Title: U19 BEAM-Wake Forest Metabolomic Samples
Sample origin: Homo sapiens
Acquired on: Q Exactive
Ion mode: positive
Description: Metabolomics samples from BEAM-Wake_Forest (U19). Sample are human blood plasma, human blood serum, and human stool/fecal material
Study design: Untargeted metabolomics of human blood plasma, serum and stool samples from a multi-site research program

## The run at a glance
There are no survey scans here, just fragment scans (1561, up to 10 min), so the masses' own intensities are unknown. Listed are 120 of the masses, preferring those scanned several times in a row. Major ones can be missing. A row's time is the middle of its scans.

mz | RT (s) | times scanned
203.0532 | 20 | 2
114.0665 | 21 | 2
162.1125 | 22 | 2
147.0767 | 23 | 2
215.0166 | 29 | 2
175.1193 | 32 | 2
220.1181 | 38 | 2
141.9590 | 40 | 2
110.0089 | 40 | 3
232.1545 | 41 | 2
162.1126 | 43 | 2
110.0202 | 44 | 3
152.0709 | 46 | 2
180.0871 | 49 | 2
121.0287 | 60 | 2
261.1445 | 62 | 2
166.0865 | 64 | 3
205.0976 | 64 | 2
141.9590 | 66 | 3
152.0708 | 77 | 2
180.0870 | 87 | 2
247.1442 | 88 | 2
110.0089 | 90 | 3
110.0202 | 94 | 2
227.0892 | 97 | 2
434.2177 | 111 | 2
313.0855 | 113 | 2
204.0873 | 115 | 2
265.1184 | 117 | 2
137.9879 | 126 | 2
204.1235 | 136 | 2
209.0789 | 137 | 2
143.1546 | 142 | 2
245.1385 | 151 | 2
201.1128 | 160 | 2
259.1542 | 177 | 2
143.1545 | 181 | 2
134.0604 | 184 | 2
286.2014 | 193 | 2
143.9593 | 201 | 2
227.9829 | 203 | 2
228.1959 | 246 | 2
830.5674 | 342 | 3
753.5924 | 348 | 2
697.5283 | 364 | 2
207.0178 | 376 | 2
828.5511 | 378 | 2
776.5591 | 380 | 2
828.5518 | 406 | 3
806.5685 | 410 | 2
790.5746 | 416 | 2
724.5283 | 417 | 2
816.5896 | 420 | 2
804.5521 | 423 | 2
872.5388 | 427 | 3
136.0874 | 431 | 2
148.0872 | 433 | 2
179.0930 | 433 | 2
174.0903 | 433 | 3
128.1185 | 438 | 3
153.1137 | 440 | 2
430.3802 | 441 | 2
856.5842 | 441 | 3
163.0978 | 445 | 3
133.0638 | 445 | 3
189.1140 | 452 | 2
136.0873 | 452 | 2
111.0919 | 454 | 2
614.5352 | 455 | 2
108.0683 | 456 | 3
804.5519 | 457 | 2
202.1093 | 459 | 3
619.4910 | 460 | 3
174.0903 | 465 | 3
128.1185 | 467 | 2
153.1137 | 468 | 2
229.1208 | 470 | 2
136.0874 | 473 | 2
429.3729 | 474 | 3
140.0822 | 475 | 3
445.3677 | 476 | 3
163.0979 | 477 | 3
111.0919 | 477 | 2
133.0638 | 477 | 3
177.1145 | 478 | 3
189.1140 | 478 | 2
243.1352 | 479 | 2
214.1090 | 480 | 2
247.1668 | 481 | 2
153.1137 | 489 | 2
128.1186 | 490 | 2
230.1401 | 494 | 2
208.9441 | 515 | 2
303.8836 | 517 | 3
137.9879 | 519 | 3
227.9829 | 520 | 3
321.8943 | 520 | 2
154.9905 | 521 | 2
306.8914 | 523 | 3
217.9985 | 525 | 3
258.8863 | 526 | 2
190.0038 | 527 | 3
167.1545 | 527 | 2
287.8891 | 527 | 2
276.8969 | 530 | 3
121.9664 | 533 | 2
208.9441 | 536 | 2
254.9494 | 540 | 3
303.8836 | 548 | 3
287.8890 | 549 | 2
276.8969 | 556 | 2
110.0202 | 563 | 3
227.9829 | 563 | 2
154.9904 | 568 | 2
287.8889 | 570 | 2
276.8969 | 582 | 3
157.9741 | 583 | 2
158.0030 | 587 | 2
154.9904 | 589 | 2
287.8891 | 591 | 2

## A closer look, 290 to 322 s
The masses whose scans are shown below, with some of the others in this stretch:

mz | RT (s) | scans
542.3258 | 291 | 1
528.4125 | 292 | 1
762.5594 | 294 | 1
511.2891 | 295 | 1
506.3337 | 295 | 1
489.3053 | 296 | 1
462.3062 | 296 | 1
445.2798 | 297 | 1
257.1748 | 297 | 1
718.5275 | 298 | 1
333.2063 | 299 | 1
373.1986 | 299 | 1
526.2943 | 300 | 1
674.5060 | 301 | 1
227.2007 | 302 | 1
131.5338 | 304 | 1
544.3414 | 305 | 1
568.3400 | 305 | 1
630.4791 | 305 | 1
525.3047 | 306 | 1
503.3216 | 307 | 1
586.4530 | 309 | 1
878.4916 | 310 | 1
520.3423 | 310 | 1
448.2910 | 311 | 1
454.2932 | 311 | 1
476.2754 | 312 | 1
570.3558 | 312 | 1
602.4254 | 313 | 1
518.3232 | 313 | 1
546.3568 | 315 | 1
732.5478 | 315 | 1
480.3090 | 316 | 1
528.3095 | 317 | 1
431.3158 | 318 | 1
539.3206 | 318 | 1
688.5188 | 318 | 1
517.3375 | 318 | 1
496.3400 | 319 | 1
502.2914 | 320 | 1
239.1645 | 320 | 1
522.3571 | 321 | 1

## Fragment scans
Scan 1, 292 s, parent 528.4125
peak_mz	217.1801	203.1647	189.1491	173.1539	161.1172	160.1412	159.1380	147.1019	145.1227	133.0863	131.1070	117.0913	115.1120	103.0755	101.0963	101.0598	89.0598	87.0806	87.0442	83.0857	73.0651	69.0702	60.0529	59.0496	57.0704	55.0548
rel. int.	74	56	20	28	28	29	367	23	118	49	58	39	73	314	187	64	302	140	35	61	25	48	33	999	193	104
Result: C26H58NO9+; most likely C26H54O9 as [M+NH4]+. No structure assigned. Class: Organooxygen compounds.
Fragment ions: m/z 217.1801 C12H25O3+; m/z 203.1647 C11H23O3+; m/z 159.1380 C9H19O2+; m/z 145.1227 C8H17O2+; m/z 133.0863 C6H13O3+; m/z 131.1070 C7H15O2+; m/z 115.1120 C7H15O+; m/z 103.0755 C5H11O2+; m/z 101.0963 C6H13O+; m/z 101.0598 C5H9O2+; m/z 89.0598 C4H9O2+; m/z 87.0806 C5H11O+; m/z 83.0857 C6H11+; m/z 69.0702 C5H9+; m/z 59.0496 C3H7O+; m/z 57.0704 C4H9+; m/z 55.0548 C4H7+

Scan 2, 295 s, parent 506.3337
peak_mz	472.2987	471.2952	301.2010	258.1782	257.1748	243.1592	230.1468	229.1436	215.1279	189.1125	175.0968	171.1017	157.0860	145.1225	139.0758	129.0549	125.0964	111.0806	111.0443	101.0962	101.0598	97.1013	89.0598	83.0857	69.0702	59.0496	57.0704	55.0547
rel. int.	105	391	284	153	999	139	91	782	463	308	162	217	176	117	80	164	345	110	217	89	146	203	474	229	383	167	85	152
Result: Tentative composition C25H48NO9+.
Fragment ions: m/z 471.2952 C25H43O8+; m/z 301.2010 C16H29O5+; m/z 257.1748 C14H25O4+; m/z 243.1592 C13H23O4+; m/z 229.1436 C12H21O4+; m/z 215.1279 C11H19O4+; m/z 189.1125 C9H17O4+; m/z 175.0968 C8H15O4+; m/z 171.1017 C9H15O3+; m/z 157.0860 C8H13O3+; m/z 145.1225 C8H17O2+; m/z 139.0758 C8H11O2+; m/z 129.0549 C6H9O3+; m/z 125.0964 C8H13O+; m/z 111.0806 C7H11O+; m/z 111.0443 C6H7O2+; m/z 101.0962 C6H13O+; m/z 101.0598 C5H9O2+; m/z 97.1013 C7H13+; m/z 89.0598 C4H9O2+; m/z 83.0857 C6H11+; m/z 69.0702 C5H9+; m/z 59.0496 C3H7O+; m/z 57.0704 C4H9+; m/z 55.0547 C4H7+

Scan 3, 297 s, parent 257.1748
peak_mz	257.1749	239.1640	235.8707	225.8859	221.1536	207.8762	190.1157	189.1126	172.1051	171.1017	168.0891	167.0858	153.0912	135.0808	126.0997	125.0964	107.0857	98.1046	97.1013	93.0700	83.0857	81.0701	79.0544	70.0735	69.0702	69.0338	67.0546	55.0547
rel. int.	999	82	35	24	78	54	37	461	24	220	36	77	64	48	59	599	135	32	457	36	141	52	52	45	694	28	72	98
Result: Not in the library, but it fragments like Azelaic acid (O=C(O)CCCCCCCC(=O)O) offset by +68.0626 = +C5H8. (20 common, 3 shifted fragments) Formula C14H24O4, [M+H]+. The formula is firmer than the structure.
Fragment ions: m/z 257.1749 C14H25O4+ precursor; m/z 239.1640 C14H23O3+; m/z 221.1536 C14H21O2+; m/z 189.1126 C9H17O4+; m/z 171.1017 C9H15O3+; m/z 153.0912 C9H13O2+; m/z 135.0808 C9H11O+; m/z 125.0964 C8H13O+; m/z 107.0857 C8H11+; m/z 97.1013 C7H13+; m/z 93.0700 C7H9+; m/z 83.0857 C6H11+; m/z 81.0701 C6H9+; m/z 79.0544 C6H7+; m/z 69.0702 C5H9+; m/z 69.0338 C4H5O+; m/z 67.0546 C5H7+; m/z 55.0547 C4H7+

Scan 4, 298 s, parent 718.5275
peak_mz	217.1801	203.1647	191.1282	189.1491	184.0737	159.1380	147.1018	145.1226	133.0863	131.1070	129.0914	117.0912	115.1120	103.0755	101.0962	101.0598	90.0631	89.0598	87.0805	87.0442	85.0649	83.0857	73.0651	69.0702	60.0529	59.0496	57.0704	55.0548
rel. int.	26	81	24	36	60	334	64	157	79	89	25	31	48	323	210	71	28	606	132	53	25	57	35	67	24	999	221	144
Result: By mass alone: 159.1380 C9H19O2+, 147.1018 C7H15O3+, 145.1226 C8H17O2+, 133.0863 C6H13O3+, 131.1070 C7H15O2+, 103.0755 C5H11O2+, 101.0962 C6H13O+, 101.0598 C5H9O2+, 89.0598 C4H9O2+, 87.0805 C5H11O+, 87.0442 C4H7O2+, 83.0857 C6H11+, 69.0702 C5H9+, 59.0496 C3H7O+, 57.0704 C4H9+, 55.0548 C4H7+. Often a marker: 89.0598 (polyethylene glycol unit); isomers are possible. Tentative formulas, best first: C42H72NO8+ 0.20. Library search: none.

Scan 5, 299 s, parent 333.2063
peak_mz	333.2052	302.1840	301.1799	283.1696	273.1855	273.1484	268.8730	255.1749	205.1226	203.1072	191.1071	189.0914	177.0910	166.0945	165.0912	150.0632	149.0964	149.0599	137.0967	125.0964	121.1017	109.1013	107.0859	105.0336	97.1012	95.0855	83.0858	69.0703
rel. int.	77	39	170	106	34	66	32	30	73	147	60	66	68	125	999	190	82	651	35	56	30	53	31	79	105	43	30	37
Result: C20H29O4+; most likely C20H28O4 as [M+H]+. No structure assigned.
Fragment ions: m/z 333.2052 C20H29O4+ precursor; m/z 301.1799 C19H25O3+; m/z 283.1696 C19H23O2+; m/z 273.1484 C17H21O3+; m/z 205.1226 C13H17O2+; m/z 203.1072 C13H15O2+; m/z 191.1071 C12H15O2+; m/z 189.0914 C12H13O2+; m/z 177.0910 C11H13O2+; m/z 165.0912 C10H13O2+; m/z 149.0964 C10H13O+; m/z 149.0599 C9H9O2+; m/z 125.0964 C8H13O+; m/z 109.1013 C8H13+; m/z 105.0336 C7H5O+; m/z 97.1012 C7H13+; m/z 95.0855 C7H11+

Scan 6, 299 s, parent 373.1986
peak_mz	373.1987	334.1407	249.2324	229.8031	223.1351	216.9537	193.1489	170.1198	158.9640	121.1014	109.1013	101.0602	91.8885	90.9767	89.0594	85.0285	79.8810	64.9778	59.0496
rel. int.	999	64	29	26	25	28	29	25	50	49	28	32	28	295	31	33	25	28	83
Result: Tentative composition C20H30NaO5+. Another ion of the same compound would help confirm this.

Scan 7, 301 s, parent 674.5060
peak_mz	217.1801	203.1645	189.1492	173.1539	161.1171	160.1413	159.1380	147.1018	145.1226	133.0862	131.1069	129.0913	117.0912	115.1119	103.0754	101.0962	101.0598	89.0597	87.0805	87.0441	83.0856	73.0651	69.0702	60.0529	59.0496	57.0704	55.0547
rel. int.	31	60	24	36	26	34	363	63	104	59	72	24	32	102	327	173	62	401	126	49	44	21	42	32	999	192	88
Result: C33H72NO12+; most likely C33H68O12 as [M+NH4]+. No structure assigned. Class: Organooxygen compounds.
Fragment ions: m/z 203.1645 C11H23O3+; m/z 159.1380 C9H19O2+; m/z 147.1018 C7H15O3+; m/z 145.1226 C8H17O2+; m/z 133.0862 C6H13O3+; m/z 131.1069 C7H15O2+; m/z 115.1119 C7H15O+; m/z 103.0754 C5H11O2+; m/z 101.0962 C6H13O+; m/z 101.0598 C5H9O2+; m/z 89.0597 C4H9O2+; m/z 87.0805 C5H11O+; m/z 87.0441 C4H7O2+; m/z 83.0856 C6H11+; m/z 69.0702 C5H9+; m/z 59.0496 C3H7O+; m/z 57.0704 C4H9+; m/z 55.0547 C4H7+

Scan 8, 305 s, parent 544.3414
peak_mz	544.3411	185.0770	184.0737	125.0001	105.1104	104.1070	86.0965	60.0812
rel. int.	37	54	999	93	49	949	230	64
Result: lysophosphatidylcholine; LPC 20:4; C28H50NO7P; [M+H]+.
Fragment ions: m/z 544.3411 C28H51NO7P+ precursor; m/z 184.0737 C5H15NO4P+; m/z 125.0001 C2H6O4P+; m/z 104.1070 C5H14NO+; m/z 86.0965 C5H12N+; m/z 60.0812 C3H10N+

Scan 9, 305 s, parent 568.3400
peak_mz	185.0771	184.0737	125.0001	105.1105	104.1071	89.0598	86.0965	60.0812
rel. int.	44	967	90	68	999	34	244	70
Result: Level 3: LPC 22:6 | C30H50NO7P | [M+H]+.
Fragment ions: m/z 184.0737 C5H15NO4P+; m/z 125.0001 C2H6O4P+; m/z 104.1071 C5H14NO+; m/z 86.0965 C5H12N+; m/z 60.0812 C3H10N+

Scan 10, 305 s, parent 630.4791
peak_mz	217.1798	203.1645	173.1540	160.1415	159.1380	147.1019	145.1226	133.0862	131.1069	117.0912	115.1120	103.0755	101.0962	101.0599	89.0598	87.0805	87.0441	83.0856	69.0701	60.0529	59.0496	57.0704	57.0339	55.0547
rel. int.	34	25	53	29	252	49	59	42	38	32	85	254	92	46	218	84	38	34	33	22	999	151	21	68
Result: C31H68NO11+; most likely C31H64O11 as [M+NH4]+. No structure assigned. Class: Organooxygen compounds.
Fragment ions: m/z 173.1540 C10H21O2+; m/z 159.1380 C9H19O2+; m/z 147.1019 C7H15O3+; m/z 145.1226 C8H17O2+; m/z 133.0862 C6H13O3+; m/z 115.1120 C7H15O+; m/z 103.0755 C5H11O2+; m/z 101.0962 C6H13O+; m/z 101.0599 C5H9O2+; m/z 89.0598 C4H9O2+; m/z 87.0805 C5H11O+; m/z 59.0496 C3H7O+; m/z 57.0704 C4H9+; m/z 55.0547 C4H7+

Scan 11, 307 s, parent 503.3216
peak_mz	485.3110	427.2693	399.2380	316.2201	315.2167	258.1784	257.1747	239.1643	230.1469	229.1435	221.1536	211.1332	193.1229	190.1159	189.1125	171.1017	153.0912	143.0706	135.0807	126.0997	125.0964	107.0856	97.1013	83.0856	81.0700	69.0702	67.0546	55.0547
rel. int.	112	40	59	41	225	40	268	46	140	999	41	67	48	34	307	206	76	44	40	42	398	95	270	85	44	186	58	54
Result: C26H47O9+; most likely C26H46O9 as [M+H]+. No structure assigned.
Fragment ions: m/z 485.3110 C26H45O8+; m/z 427.2693 C23H39O7+; m/z 399.2380 C21H35O7+; m/z 315.2167 C17H31O5+; m/z 257.1747 C14H25O4+; m/z 239.1643 C14H23O3+; m/z 229.1435 C12H21O4+; m/z 221.1536 C14H21O2+; m/z 211.1332 C12H19O3+; m/z 193.1229 C12H17O2+; m/z 189.1125 C9H17O4+; m/z 171.1017 C9H15O3+; m/z 153.0912 C9H13O2+; m/z 143.0706 C7H11O3+; m/z 135.0807 C9H11O+; m/z 125.0964 C8H13O+; m/z 107.0856 C8H11+; m/z 97.1013 C7H13+; m/z 83.0856 C6H11+; m/z 81.0700 C6H9+; m/z 69.0702 C5H9+; m/z 67.0546 C5H7+; m/z 55.0547 C4H7+

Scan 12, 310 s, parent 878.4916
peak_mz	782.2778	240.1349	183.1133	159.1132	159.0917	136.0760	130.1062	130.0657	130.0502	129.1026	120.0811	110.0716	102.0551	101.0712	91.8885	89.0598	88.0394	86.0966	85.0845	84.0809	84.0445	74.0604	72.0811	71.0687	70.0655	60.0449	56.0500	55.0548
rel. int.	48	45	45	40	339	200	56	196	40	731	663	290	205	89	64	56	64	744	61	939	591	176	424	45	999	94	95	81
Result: By mass alone: 159.0917 C10H11N2+, 136.0760 C8H10NO+, 130.0657 C9H8N+, 129.1026 C6H13N2O+, 120.0811 C8H10N+, 110.0716 C5H8N3+, 102.0551 C4H8NO2+, 101.0712 C4H9N2O+, 89.0598 C4H9O2+, 88.0394 C3H6NO2+, 86.0966 C5H12N+, 84.0809 C5H10N+, 84.0445 C4H6NO+, 74.0604 C3H8NO+, 72.0811 C4H10N+, 70.0655 C4H8N+, 60.0449 C2H6NO+, 56.0500 C3H6N+, 55.0548 C4H7+. Often a marker: 159.0917 (tryptophan immonium), 136.0760 (tyrosine immonium), 130.0657 (indole methylene); isomers are possible. Formula: undetermined. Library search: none.

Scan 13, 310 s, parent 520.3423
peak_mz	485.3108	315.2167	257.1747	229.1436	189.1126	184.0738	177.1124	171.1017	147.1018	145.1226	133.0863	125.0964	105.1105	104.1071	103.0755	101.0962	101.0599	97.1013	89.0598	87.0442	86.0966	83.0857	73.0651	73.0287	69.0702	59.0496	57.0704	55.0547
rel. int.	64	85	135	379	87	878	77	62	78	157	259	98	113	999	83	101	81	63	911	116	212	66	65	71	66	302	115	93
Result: By mass alone: 171.1017 C9H15O3+, 147.1018 C7H15O3+, 145.1226 C8H17O2+, 133.0863 C6H13O3+, 125.0964 C8H13O+, 104.1071 C5H14NO+, 103.0755 C5H11O2+, 101.0962 C6H13O+, 101.0599 C5H9O2+, 97.1013 C7H13+, 89.0598 C4H9O2+, 87.0442 C4H7O2+, 86.0966 C5H12N+, 83.0857 C6H11+, 73.0651 C4H9O+, 73.0287 C3H5O2+, 69.0702 C5H9+, 59.0496 C3H7O+, 57.0704 C4H9+, 55.0547 C4H7+. Often a marker: 133.0863 (polyethylene glycol unit), 104.1071 (choline), 89.0598 (polyethylene glycol unit); isomers are possible. Formula: undetermined. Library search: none.

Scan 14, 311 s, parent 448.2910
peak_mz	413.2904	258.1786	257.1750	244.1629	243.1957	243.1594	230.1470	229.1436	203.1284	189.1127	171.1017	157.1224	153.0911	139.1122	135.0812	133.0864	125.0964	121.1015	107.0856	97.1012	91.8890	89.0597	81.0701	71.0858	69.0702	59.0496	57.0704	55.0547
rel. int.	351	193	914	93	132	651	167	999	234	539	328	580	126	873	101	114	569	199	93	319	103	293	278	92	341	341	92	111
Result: C22H42NO8+; most likely C22H38O8 as [M+NH4]+. No structure assigned.
Fragment ions: m/z 257.1750 C14H25O4+; m/z 243.1957 C14H27O3+; m/z 243.1594 C13H23O4+; m/z 229.1436 C12H21O4+; m/z 203.1284 C10H19O4+; m/z 189.1127 C9H17O4+; m/z 171.1017 C9H15O3+; m/z 157.1224 C9H17O2+; m/z 153.0911 C9H13O2+; m/z 139.1122 C9H15O+; m/z 135.0812 C9H11O+; m/z 133.0864 C6H13O3+; m/z 125.0964 C8H13O+; m/z 121.1015 C9H13+; m/z 107.0856 C8H11+; m/z 97.1012 C7H13+; m/z 89.0597 C4H9O2+; m/z 81.0701 C6H9+; m/z 71.0858 C5H11+; m/z 69.0702 C5H9+; m/z 59.0496 C3H7O+; m/z 57.0704 C4H9+; m/z 55.0547 C4H7+

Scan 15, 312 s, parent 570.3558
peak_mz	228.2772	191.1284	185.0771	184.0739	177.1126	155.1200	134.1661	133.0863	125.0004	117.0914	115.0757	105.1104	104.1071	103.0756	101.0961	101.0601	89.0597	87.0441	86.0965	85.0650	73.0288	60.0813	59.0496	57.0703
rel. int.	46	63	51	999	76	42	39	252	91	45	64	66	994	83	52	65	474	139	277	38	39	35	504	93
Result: lysophosphatidylcholine; LPC 22:5; C30H52NO7P; [M+H]+.
Fragment ions: m/z 191.1284 C9H19O4+; m/z 184.0739 C5H15NO4P+; m/z 125.0004 C2H6O4P+; m/z 117.0914 C6H13O2+; m/z 115.0757 C6H11O2+; m/z 104.1071 C5H14NO+; m/z 103.0756 C5H11O2+; m/z 101.0961 C6H13O+; m/z 101.0601 C5H9O2+; m/z 87.0441 C4H7O2+; m/z 86.0965 C5H12N+; m/z 59.0496 C3H7O+; m/z 57.0703 C4H9+

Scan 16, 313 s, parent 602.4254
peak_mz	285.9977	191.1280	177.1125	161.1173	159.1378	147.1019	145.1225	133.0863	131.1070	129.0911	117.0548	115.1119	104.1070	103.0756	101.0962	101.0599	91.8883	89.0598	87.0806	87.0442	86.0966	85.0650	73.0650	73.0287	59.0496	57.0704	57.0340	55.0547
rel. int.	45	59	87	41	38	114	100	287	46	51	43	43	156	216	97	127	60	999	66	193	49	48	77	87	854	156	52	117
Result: By mass alone: 147.1019 C7H15O3+, 145.1225 C8H17O2+, 133.0863 C6H13O3+, 129.0911 C7H13O2+, 104.1070 C5H14NO+, 103.0756 C5H11O2+, 101.0962 C6H13O+, 101.0599 C5H9O2+, 89.0598 C4H9O2+, 87.0806 C5H11O+, 87.0442 C4H7O2+, 73.0650 C4H9O+, 73.0287 C3H5O2+, 59.0496 C3H7O+, 57.0704 C4H9+, 57.0340 C3H5O+, 55.0547 C4H7+. Often a marker: 133.0863 (polyethylene glycol unit), 104.1070 (choline), 89.0598 (polyethylene glycol unit); isomers are possible. Tentative formulas, best first: C32H60NO9+ 0.25. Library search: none.

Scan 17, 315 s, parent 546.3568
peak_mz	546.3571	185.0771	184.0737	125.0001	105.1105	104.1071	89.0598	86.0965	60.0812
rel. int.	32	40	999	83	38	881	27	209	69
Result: lysophosphatidylcholine; LPC 20:3; C28H52NO7P; [M+H]+.
Fragment ions: m/z 546.3571 C28H53NO7P+ precursor; m/z 184.0737 C5H15NO4P+; m/z 125.0001 C2H6O4P+; m/z 104.1071 C5H14NO+; m/z 86.0965 C5H12N+; m/z 60.0812 C3H10N+

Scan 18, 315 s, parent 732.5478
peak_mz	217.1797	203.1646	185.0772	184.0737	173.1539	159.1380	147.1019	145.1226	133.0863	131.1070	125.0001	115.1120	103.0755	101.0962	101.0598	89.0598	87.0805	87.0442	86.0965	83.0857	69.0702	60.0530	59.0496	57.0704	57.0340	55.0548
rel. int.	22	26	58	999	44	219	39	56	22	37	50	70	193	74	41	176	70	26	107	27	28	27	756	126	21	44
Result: By mass alone: 159.1380 C9H19O2+, 145.1226 C8H17O2+, 115.1120 C7H15O+, 103.0755 C5H11O2+, 101.0962 C6H13O+, 89.0598 C4H9O2+, 87.0805 C5H11O+, 86.0965 C5H12N+, 59.0496 C3H7O+, 57.0704 C4H9+. Often a marker: 89.0598 (polyethylene glycol unit); isomers are possible. Formula: undetermined. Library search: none.

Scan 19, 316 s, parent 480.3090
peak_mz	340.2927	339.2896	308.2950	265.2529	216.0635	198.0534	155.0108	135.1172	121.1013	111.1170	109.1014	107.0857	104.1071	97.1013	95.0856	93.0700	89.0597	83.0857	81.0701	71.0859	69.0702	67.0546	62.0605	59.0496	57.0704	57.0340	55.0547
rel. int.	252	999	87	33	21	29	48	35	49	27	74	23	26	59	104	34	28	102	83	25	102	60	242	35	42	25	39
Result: Fragments are those of a lysophosphatidylethanolamine. Mass fits LPE 18:1, C23H46NO7P, as [M+H]+.
Fragment ions: m/z 339.2896 C21H39O3+; m/z 308.2950 C20H38NO+; m/z 155.0108 C3H8O5P+; m/z 121.1013 C9H13+; m/z 109.1014 C8H13+; m/z 97.1013 C7H13+; m/z 95.0856 C7H11+; m/z 83.0857 C6H11+; m/z 81.0701 C6H9+; m/z 69.0702 C5H9+; m/z 67.0546 C5H7+; m/z 62.0605 C2H8NO+; m/z 57.0704 C4H9+

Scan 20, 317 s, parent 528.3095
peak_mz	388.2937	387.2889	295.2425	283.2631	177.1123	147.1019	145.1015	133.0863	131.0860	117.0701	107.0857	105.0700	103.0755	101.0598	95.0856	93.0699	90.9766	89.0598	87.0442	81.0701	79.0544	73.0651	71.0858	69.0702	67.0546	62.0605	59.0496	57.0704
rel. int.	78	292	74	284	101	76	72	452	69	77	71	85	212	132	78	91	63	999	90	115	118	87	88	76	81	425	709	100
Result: Probably LPE 22:5, C27H46NO7P, as [M+H]+.
Fragment ions: m/z 387.2889 C25H39O3+; m/z 295.2425 C22H31+; m/z 283.2631 C18H35O2+; m/z 147.1019 C7H15O3+; m/z 145.1015 C11H13+; m/z 131.0860 C10H11+; m/z 117.0701 C9H9+; m/z 107.0857 C8H11+; m/z 105.0700 C8H9+; m/z 103.0755 C5H11O2+; m/z 101.0598 C5H9O2+; m/z 95.0856 C7H11+; m/z 93.0699 C7H9+; m/z 87.0442 C4H7O2+; m/z 81.0701 C6H9+; m/z 79.0544 C6H7+; m/z 73.0651 C4H9O+; m/z 71.0858 C5H11+; m/z 69.0702 C5H9+; m/z 67.0546 C5H7+; m/z 62.0605 C2H8NO+; m/z 59.0496 C3H7O+; m/z 57.0704 C4H9+

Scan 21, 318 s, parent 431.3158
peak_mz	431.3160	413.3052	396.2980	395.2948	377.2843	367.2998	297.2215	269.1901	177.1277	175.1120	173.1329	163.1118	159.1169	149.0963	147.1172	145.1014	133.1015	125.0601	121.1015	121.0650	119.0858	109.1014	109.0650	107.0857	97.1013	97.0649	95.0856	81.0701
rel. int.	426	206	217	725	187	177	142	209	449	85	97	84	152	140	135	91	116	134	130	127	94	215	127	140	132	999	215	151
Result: [M+H]+ of C27H42O4; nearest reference C1(C(C)CCCC(C)C(=O)O)CCC2C3C(O)CC4=CC(=O)CCC4(C)C3CCC12C, or a close isomer. The spectrum does not separate it from CC(CCCC(C)C1CCC2C3C(O)C=C4CC(=O)CCC4(C)C3CCC12C)C(=O)O.
Fragment ions: m/z 431.3160 C27H43O4+ precursor; m/z 413.3052 C27H41O3+; m/z 395.2948 C27H39O2+; m/z 377.2843 C27H37O+; m/z 367.2998 C26H39O+; m/z 297.2215 C21H29O+; m/z 269.1901 C19H25O+; m/z 177.1277 C12H17O+; m/z 175.1120 C12H15O+; m/z 173.1329 C13H17+; m/z 163.1118 C11H15O+; m/z 159.1169 C12H15+; m/z 149.0963 C10H13O+; m/z 147.1172 C11H15+; m/z 145.1014 C11H13+; m/z 133.1015 C10H13+; m/z 125.0601 C7H9O2+; m/z 121.1015 C9H13+; m/z 119.0858 C9H11+; m/z 109.1014 C8H13+; m/z 107.0857 C8H11+; m/z 97.0649 C6H9O+; m/z 95.0856 C7H11+; m/z 81.0701 C6H9+

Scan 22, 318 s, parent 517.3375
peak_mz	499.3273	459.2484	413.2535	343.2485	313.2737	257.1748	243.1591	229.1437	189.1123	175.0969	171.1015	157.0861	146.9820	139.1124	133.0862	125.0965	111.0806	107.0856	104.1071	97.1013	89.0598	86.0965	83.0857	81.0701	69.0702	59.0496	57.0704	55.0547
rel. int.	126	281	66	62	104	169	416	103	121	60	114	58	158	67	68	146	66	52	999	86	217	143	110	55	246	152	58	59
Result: Mass differences fit H2O to 499.3273. By mass alone: 171.1015 C9H15O3+, 157.0861 C8H13O3+, 139.1124 C9H15O+, 133.0862 C6H13O3+, 125.0965 C8H13O+, 111.0806 C7H11O+, 107.0856 C8H11+, 104.1071 C5H14NO+, 97.1013 C7H13+, 89.0598 C4H9O2+, 86.0965 C5H12N+, 83.0857 C6H11+, 81.0701 C6H9+, 69.0702 C5H9+, 59.0496 C3H7O+, 57.0704 C4H9+, 55.0547 C4H7+. Often a marker: 104.1071 (choline), 89.0598 (polyethylene glycol unit); isomers are possible. Tentative formulas, best first: C28H45N4O5+ 0.15. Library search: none.

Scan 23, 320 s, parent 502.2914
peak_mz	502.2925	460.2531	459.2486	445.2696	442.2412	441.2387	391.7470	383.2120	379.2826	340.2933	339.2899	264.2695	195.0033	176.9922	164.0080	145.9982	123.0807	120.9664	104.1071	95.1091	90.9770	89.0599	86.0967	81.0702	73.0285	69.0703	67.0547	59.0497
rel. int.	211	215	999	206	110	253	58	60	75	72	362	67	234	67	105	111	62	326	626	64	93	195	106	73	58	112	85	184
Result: Comes out with scan 19, and the two masses fit one molecule, C23H46NO7P, as [M+H]+ there and [M+Na]+ here. The ion is then C23H46NNaO7P+.
Fragment ions: m/z 502.2925 C23H46NNaO7P+ precursor; m/z 459.2486 C21H41NaO7P+; m/z 445.2696 C21H43NaO6P+; m/z 441.2387 C21H39NaO6P+; m/z 379.2826 C21H40NaO4+; m/z 339.2899 C21H39O3+; m/z 264.2695 C18H34N+; m/z 195.0033 C3H9NaO6P+; m/z 176.9922 C3H7NaO5P+; m/z 164.0080 C2H8NNaO4P+; m/z 145.9982 C2H6NNaO3P+; m/z 123.0807 C8H11O+; m/z 104.1071 C5H14NO+; m/z 89.0599 C4H9O2+; m/z 86.0967 C5H12N+; m/z 81.0702 C6H9+; m/z 73.0285 C3H5O2+; m/z 69.0703 C5H9+; m/z 67.0547 C5H7+; m/z 59.0497 C3H7O+

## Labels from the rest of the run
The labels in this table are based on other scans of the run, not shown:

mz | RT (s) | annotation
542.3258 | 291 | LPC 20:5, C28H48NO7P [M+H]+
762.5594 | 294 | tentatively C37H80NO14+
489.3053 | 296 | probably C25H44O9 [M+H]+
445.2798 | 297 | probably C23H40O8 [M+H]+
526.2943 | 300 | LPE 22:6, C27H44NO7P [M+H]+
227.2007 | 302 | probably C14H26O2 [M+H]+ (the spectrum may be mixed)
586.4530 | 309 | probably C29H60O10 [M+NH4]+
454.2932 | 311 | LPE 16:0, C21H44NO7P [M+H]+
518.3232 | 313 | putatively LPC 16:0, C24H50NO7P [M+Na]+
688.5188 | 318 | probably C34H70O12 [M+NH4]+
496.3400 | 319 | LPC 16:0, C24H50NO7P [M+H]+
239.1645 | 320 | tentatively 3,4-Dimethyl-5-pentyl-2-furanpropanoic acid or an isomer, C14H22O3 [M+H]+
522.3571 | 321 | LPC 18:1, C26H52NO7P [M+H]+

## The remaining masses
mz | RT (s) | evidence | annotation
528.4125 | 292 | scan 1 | probably C26H54O9 [M+NH4]+
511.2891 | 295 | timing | probably [M+Na]+ of the molecule that gives 489.3053 (C25H44O9)
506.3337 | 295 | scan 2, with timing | probably [M+NH4]+ of the molecule that gives 489.3053 (C25H44O9)
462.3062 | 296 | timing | probably [M+NH4]+ of the molecule that gives 445.2798 (C23H40O8)
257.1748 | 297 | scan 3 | probably C14H24O4 [M+H]+
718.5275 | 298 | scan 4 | unknown
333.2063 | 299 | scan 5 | probably C20H28O4 [M+H]+
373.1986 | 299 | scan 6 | tentatively C20H30NaO5+
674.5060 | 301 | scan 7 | probably C33H68O12 [M+NH4]+
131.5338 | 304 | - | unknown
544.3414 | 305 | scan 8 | LPC 20:4, C28H50NO7P [M+H]+
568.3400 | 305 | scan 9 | LPC 22:6, C30H50NO7P [M+H]+
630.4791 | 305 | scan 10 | probably C31H64O11 [M+NH4]+
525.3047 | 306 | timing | probably [M+Na]+ of the molecule that gives 503.3216 (C26H46O9)
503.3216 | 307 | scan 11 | probably C26H46O9 [M+H]+
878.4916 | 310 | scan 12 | unknown
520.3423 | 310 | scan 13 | unknown
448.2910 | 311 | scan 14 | probably C22H38O8 [M+NH4]+
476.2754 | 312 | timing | probably [M+Na]+ of the molecule that gives 454.2932 (LPE 16:0)
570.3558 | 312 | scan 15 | LPC 22:5, C30H52NO7P [M+H]+
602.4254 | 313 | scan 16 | unknown
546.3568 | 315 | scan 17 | LPC 20:3, C28H52NO7P [M+H]+
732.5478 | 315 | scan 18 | unknown
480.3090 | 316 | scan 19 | LPE 18:1, C23H46NO7P [M+H]+
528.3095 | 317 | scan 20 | likely LPE 22:5, C27H46NO7P [M+H]+
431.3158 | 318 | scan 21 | tentatively CC(CCCC(C)C1CCC2C3C(O)CC4=CC(=O)CCC4(C)C3CCC12C)C(=O)O or an isomer, C27H42O4 [M+H]+
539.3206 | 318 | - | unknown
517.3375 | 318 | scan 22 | unknown
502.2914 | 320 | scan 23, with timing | probably [M+Na]+ of the molecule that gives 480.3090 (LPE 18:1)

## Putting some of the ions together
- At 296 s, 3 masses probably come from one molecule, C25H44O9: 489.3053 [M+H]+, 511.2891 [M+Na]+ and 506.3337 [M+NH4]+.
- At 297 s, 2 masses probably come from one molecule, C23H40O8: 445.2798 [M+H]+ and 462.3062 [M+NH4]+.
- At 307 s, 2 masses probably come from one molecule, C26H46O9: 503.3216 [M+H]+ and 525.3047 [M+Na]+.
- At 311 s, 2 masses probably come from one molecule, LPE 16:0 (C21H44NO7P): 454.2932 [M+H]+ and 476.2754 [M+Na]+.
- At 316 s, 2 masses probably come from one molecule, LPE 18:1 (C23H46NO7P): 480.3090 [M+H]+ and 502.2914 [M+Na]+.